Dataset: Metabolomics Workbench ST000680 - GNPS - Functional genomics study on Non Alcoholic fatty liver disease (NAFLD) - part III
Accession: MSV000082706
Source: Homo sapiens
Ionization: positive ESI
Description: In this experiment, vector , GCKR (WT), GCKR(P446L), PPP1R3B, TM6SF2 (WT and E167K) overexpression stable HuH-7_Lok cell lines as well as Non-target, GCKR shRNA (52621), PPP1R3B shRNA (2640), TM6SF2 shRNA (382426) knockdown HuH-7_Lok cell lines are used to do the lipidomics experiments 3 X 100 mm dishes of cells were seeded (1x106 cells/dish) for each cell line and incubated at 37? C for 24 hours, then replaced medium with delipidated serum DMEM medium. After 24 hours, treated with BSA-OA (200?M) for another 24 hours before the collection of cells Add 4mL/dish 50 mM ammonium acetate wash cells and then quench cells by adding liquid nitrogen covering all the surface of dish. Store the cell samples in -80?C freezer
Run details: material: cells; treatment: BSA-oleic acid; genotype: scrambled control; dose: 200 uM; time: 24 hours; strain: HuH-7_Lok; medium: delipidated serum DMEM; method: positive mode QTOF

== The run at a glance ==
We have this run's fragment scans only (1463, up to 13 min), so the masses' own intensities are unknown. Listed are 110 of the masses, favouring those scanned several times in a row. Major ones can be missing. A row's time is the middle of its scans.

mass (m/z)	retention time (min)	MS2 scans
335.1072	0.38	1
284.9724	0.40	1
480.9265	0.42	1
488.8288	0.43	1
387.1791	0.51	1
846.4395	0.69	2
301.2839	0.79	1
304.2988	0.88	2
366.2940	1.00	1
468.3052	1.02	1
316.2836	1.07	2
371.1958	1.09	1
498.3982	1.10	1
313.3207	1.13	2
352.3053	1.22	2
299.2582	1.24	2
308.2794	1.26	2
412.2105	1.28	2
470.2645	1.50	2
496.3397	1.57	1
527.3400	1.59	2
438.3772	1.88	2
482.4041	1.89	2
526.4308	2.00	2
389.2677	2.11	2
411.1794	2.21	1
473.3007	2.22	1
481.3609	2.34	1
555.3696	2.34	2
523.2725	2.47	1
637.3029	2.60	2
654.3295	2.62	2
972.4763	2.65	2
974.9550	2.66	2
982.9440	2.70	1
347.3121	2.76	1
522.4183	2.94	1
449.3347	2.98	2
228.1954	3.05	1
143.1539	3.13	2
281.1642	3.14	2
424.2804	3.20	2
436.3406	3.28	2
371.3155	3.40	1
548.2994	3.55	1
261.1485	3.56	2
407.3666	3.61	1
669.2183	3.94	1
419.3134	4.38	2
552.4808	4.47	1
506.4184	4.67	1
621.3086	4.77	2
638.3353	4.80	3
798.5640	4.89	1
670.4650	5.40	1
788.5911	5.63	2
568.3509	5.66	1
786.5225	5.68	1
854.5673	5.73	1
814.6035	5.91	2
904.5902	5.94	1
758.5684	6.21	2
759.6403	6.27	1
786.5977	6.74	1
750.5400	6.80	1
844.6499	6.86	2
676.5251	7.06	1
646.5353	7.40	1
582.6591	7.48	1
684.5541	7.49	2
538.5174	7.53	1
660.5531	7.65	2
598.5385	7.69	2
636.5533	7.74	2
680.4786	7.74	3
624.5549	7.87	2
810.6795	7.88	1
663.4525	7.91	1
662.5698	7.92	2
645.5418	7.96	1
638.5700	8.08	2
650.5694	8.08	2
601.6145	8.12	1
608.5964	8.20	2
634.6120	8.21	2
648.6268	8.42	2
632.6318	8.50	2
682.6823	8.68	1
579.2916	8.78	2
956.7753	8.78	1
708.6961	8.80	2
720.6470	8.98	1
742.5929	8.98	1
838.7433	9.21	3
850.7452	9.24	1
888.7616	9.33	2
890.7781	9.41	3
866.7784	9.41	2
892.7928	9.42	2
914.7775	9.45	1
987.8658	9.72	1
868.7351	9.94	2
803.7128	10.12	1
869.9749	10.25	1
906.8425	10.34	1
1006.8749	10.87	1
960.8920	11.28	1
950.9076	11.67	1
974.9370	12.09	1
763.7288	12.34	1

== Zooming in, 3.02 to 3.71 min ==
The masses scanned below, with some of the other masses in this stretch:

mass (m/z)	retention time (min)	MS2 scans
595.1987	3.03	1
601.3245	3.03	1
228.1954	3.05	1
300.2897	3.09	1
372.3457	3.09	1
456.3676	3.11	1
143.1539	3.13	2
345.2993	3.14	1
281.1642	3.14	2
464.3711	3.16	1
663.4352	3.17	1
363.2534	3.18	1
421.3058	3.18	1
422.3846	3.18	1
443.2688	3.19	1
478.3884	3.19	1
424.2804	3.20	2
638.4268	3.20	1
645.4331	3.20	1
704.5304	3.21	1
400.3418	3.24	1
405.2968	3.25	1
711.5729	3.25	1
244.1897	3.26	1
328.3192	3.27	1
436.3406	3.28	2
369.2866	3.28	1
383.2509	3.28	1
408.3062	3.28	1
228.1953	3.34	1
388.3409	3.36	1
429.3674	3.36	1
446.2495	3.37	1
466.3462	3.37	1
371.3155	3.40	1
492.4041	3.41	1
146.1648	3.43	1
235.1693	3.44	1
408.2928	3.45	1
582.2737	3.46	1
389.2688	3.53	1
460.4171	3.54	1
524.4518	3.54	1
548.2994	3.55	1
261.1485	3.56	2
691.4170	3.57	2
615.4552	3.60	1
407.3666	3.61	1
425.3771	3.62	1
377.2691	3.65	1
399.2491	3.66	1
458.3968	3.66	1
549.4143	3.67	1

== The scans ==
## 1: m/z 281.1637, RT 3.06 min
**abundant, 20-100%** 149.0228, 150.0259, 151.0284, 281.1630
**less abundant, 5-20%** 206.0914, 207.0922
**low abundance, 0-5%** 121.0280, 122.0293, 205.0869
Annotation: Tentative composition C16H23O4+. The selected precursor is its M+2 isotope peak.

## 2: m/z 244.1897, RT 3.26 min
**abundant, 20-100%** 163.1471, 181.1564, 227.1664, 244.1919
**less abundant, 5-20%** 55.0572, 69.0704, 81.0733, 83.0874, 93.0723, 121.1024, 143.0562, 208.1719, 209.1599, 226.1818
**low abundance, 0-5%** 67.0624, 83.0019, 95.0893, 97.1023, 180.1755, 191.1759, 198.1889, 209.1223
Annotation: The ion is C13H26NO3+. A better scan would help confirm this.

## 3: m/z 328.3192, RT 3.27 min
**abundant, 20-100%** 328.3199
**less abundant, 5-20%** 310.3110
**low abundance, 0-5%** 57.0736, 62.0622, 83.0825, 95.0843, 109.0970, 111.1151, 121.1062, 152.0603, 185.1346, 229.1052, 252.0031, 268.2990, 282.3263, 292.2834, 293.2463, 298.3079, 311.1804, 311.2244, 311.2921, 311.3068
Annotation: The ion is C20H42NO2+.

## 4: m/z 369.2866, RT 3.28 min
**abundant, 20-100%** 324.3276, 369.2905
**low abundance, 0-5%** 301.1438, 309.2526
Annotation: Tentative composition C20H43NaO2P+. This ion alone may not settle the call.

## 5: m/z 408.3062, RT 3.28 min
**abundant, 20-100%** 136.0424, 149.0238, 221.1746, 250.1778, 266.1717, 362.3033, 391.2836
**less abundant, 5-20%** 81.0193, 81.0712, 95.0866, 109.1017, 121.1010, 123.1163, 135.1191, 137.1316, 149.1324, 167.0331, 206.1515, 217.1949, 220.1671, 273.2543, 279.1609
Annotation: By mass alone: 149.1324 C11H17+, 137.1316 C10H17+, 123.1163 C9H15+, 121.1010 C9H13+, 109.1017 C8H13+.

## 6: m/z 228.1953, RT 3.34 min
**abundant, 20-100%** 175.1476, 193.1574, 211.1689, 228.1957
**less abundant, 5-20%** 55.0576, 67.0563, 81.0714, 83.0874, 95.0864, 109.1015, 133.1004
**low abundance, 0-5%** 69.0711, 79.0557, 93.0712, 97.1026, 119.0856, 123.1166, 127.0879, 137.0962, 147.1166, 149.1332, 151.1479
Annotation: The ion is C13H26NO2+. Likely class: Fatty Acyls.
Peak formulas, by exact mass:
- 95.0864: C7H11+
- 109.1015: C8H13+
- 119.0856: C9H11+
- 123.1166: C9H15+
- 133.1004: C10H13+
- 147.1166: C11H15+
- 149.1332: C11H17+
- 151.1479: C11H19+ (C2H7NO2 lost)
- 175.1476: C13H19+ (2 H2O + NH3 lost)
- 211.1689: C13H23O2+ (NH3 lost)
- 228.1957: precursor

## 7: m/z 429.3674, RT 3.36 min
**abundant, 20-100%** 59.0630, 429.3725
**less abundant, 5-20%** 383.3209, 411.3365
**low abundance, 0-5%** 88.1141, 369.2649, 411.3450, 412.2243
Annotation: The ion is C24H49N2O4+. This ion alone may not settle the call.

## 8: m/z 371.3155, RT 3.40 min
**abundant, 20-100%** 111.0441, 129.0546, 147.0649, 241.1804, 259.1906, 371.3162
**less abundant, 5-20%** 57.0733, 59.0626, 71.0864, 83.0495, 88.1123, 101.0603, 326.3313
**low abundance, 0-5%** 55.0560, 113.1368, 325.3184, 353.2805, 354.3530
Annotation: [M+H]+ of C22H42O4; best candidate, uncertain: Di(2-ethylhexyl) adipate, CCCCC(CC)COC(=O)CCCCC(=O)OCC(CC)CCCC. Likely class: Fatty Acyls.
Possible structures for C22H42O4 [M+H]+ (probability):
- Di(2-ethylhexyl) adipate, CCCCC(CC)COC(=O)CCCCC(=O)OCC(CC)CCCC: 0.57
- Dioctyl adipate, CCCCCCCCOC(=O)CCCCC(=O)OCCCCCCCC: 0.12
- bis(6-methylheptyl) hexanedioate, CC(C)CCCCCOC(=O)CCCCC(=O)OCCCCCC(C)C: 0.04
- not listed: 0.27
Peak formulas, by exact mass:
- 71.0864: C5H11+
- 83.0495: C5H7O+
- 101.0603: C5H9O2+
- 111.0441: C6H7O2+
- 129.0546: C6H9O3+
- 147.0649: C6H11O4+
- 241.1804: C14H25O3+
- 259.1906: C14H27O4+
- 371.3162: precursor

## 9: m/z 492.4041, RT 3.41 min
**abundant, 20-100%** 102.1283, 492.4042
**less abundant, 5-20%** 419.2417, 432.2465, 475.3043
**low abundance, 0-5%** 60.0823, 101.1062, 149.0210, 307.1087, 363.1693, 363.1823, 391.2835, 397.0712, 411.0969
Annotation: Tentative composition C30H54NO4+. A better scan would help confirm this.

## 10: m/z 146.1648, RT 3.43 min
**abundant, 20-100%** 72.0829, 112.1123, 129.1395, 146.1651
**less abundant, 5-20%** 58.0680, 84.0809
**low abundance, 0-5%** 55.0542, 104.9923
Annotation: Tentative composition C7H20N3+. This spectrum alone may not be enough to confirm it. Some main peaks are unassigned, so the spectrum may be mixed.

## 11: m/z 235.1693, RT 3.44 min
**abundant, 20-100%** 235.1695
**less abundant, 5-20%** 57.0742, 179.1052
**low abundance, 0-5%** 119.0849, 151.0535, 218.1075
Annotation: C15H23O2+; most likely C15H22O2 as [M+H]+. No structure assigned.

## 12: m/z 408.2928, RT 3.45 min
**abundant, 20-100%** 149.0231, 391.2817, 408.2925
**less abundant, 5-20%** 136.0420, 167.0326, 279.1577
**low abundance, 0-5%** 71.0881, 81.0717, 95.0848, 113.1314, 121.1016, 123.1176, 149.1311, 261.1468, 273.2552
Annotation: Tentative composition C24H42NO2S+. A better scan would help confirm this. Some main peaks are unassigned, so the spectrum may be mixed.

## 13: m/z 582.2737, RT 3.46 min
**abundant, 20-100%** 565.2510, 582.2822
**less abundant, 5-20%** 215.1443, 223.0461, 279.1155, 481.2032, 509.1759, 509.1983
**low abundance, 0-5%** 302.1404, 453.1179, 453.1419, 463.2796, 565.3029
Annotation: Tentative composition C29H46NO7P2+.

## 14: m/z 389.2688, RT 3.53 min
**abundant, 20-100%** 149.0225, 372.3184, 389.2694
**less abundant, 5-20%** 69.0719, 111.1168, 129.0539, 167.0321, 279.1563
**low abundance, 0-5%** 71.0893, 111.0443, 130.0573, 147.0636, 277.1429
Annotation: Tentative formulas, best first: C24H37O4+, score 0.55. If C24H37O4+: assigned product ions: 277.1429 C16H21O4+, 149.0225 C8H5O3+, 129.0539 C6H9O3+, 111.1168 C8H15+.

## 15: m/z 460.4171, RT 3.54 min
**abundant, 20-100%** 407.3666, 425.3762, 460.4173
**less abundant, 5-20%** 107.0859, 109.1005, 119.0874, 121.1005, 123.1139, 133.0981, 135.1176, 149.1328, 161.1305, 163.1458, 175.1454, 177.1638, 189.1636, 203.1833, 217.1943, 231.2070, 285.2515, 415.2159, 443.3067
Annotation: By mass alone: 149.1328 C11H17+, 135.1176 C10H15+, 121.1005 C9H13+, 109.1005 C8H13+, 107.0859 C8H11+.

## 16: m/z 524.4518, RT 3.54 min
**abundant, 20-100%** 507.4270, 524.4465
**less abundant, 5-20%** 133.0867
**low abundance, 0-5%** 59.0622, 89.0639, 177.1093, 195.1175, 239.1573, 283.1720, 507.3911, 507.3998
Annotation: Precursor loses NH3 to 507.4270. By mass alone: 133.0867 C6H13O3+.

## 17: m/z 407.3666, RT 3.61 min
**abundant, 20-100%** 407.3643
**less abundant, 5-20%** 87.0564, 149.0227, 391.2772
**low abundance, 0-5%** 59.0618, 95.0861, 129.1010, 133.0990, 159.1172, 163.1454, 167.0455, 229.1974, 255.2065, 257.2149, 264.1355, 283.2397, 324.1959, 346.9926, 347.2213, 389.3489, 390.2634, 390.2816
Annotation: By mass alone: 159.1172 C12H15+, 95.0861 C7H11+.

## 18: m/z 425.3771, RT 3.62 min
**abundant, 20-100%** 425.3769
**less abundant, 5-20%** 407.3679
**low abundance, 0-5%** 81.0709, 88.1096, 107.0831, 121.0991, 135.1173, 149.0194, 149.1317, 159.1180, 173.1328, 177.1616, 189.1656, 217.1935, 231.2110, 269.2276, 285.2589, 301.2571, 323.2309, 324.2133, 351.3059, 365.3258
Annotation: The ion is C30H49O+.
Peak formulas, by exact mass:
- 135.1173: C10H15+
- 149.1317: C11H17+
- 173.1328: C13H17+
- 231.2110: C17H27+
- 269.2276: C20H29+
- 285.2589: C21H33+
- 351.3059: C26H39+ (C4H10O lost)
- 407.3679: C30H47+ (H2O lost)
- 425.3769: precursor

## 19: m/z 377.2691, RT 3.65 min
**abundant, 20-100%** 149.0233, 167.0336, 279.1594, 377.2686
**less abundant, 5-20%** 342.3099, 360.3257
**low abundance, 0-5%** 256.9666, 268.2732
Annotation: C23H37O4+; most likely C23H36O4 as [M+H]+. No structure assigned. Likely class: Benzene and substituted derivatives.
Possible structures for C23H36O4 [M+H]+ (probability):
- 2-O-heptan-2-yl 1-O-octyl benzene-1,2-dicarboxylate, CCCCCCCCOC(=O)c1ccccc1C(=O)OC(C)CCCCC: 0.21
- CCCCCCCCOC(=O)c1ccccc1C(=O)OC(C)CCC(C)C: 0.10
- CCCCCCCCOC(=O)c1ccccc1C(=O)OC(C(C)C)C(C)C: 0.05
- 2-pentadecoxycarbonylbenzoic acid, CCCCCCCCCCCCCCCOC(=O)c1ccccc1C(=O)O: 0.05
- not listed: 0.59
Peak formulas, by exact mass:
- 149.0233: C8H5O3+
- 167.0336: C8H7O4+
- 279.1594: C16H23O4+ (C7H14 lost)
- 377.2686: precursor

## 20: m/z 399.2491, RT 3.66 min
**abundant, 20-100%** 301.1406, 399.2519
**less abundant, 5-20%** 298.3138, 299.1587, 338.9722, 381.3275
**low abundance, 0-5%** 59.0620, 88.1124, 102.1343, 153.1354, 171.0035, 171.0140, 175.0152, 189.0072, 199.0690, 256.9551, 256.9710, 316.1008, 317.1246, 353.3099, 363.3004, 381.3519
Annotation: Tentative composition C18H40O7P+. A better scan would help confirm this.

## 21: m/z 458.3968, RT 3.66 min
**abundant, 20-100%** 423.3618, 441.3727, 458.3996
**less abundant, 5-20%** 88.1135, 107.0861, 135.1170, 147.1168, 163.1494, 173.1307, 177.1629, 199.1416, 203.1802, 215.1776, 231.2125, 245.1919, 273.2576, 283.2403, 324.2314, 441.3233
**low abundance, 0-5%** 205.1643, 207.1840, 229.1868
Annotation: Tentative composition C30H52NO2+. A better scan would help confirm this.
Peak formulas, by exact mass:
- 107.0861: C8H11+
- 135.1170: C10H15+
- 147.1168: C11H15+
- 177.1629: C13H21+
- 203.1802: C15H23+
- 273.2576: C20H33+
- 423.3618: C30H47O+ (H2O + NH3 lost)
- 441.3727: C30H49O2+ (NH3 lost)
- 458.3996: precursor

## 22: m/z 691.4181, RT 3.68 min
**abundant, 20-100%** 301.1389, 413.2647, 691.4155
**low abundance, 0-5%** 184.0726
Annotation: C40H60NaO8+; most likely C40H60O8 as [M+Na]+. No structure assigned.
Peak formulas, by exact mass:
- 413.2647: C24H38NaO4+
- 691.4155: precursor

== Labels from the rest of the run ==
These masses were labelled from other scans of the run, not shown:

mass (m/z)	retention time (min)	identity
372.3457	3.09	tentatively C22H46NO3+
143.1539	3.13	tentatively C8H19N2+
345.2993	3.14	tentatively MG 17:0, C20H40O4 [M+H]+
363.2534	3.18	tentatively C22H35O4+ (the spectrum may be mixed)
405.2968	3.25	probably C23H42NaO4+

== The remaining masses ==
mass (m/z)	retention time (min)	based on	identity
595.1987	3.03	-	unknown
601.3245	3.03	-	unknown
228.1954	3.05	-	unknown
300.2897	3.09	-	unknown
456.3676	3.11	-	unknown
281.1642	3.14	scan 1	perhaps an isotope peak of C16H23O4+
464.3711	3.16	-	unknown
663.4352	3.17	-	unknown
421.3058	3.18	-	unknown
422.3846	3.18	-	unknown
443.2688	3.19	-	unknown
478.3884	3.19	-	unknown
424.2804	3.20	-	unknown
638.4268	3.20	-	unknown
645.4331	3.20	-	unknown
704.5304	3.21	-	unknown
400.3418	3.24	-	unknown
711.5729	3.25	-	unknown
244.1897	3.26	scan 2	probably C13H26NO3+
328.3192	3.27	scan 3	probably C20H42NO2+
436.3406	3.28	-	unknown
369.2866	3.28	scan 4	tentatively C20H43NaO2P+
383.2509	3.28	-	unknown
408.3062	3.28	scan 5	unknown
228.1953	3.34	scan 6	C13H26NO2+
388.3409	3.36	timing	probably [M+NH4]+ of the molecule that gives 371.3155 (tentatively Di(2-ethylhexyl) adipate), usually a lab contaminant
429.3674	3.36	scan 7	probably C24H49N2O4+
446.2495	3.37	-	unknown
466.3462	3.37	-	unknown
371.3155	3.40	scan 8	tentatively Di(2-ethylhexyl) adipate, C22H42O4 [M+H]+, usually a lab contaminant
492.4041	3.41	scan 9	tentatively C30H54NO4+
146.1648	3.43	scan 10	tentatively C7H20N3+ (the spectrum may be mixed)
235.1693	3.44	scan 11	probably C15H22O2 [M+H]+
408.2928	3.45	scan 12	tentatively C24H42NO2S+ (the spectrum may be mixed)
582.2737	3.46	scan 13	tentatively C29H46NO7P2+
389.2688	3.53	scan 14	unknown
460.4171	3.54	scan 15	unknown
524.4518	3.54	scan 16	unknown
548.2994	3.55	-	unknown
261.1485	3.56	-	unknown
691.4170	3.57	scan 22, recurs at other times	probably C40H60O8 [M+Na]+ (perhaps background, or a peak's tail)
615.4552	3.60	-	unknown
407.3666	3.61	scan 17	unknown
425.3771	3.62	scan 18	C30H49O+
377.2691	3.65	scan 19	probably C23H36O4 [M+H]+
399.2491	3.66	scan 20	tentatively C18H40O7P+
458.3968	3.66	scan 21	tentatively C30H52NO2+
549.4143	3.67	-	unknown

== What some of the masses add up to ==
- At 3.40 min, 2 masses probably come from one molecule, tentatively Di(2-ethylhexyl) adipate (C22H42O4), usually a lab contaminant: 371.3155 [M+H]+ and 388.3409 [M+NH4]+.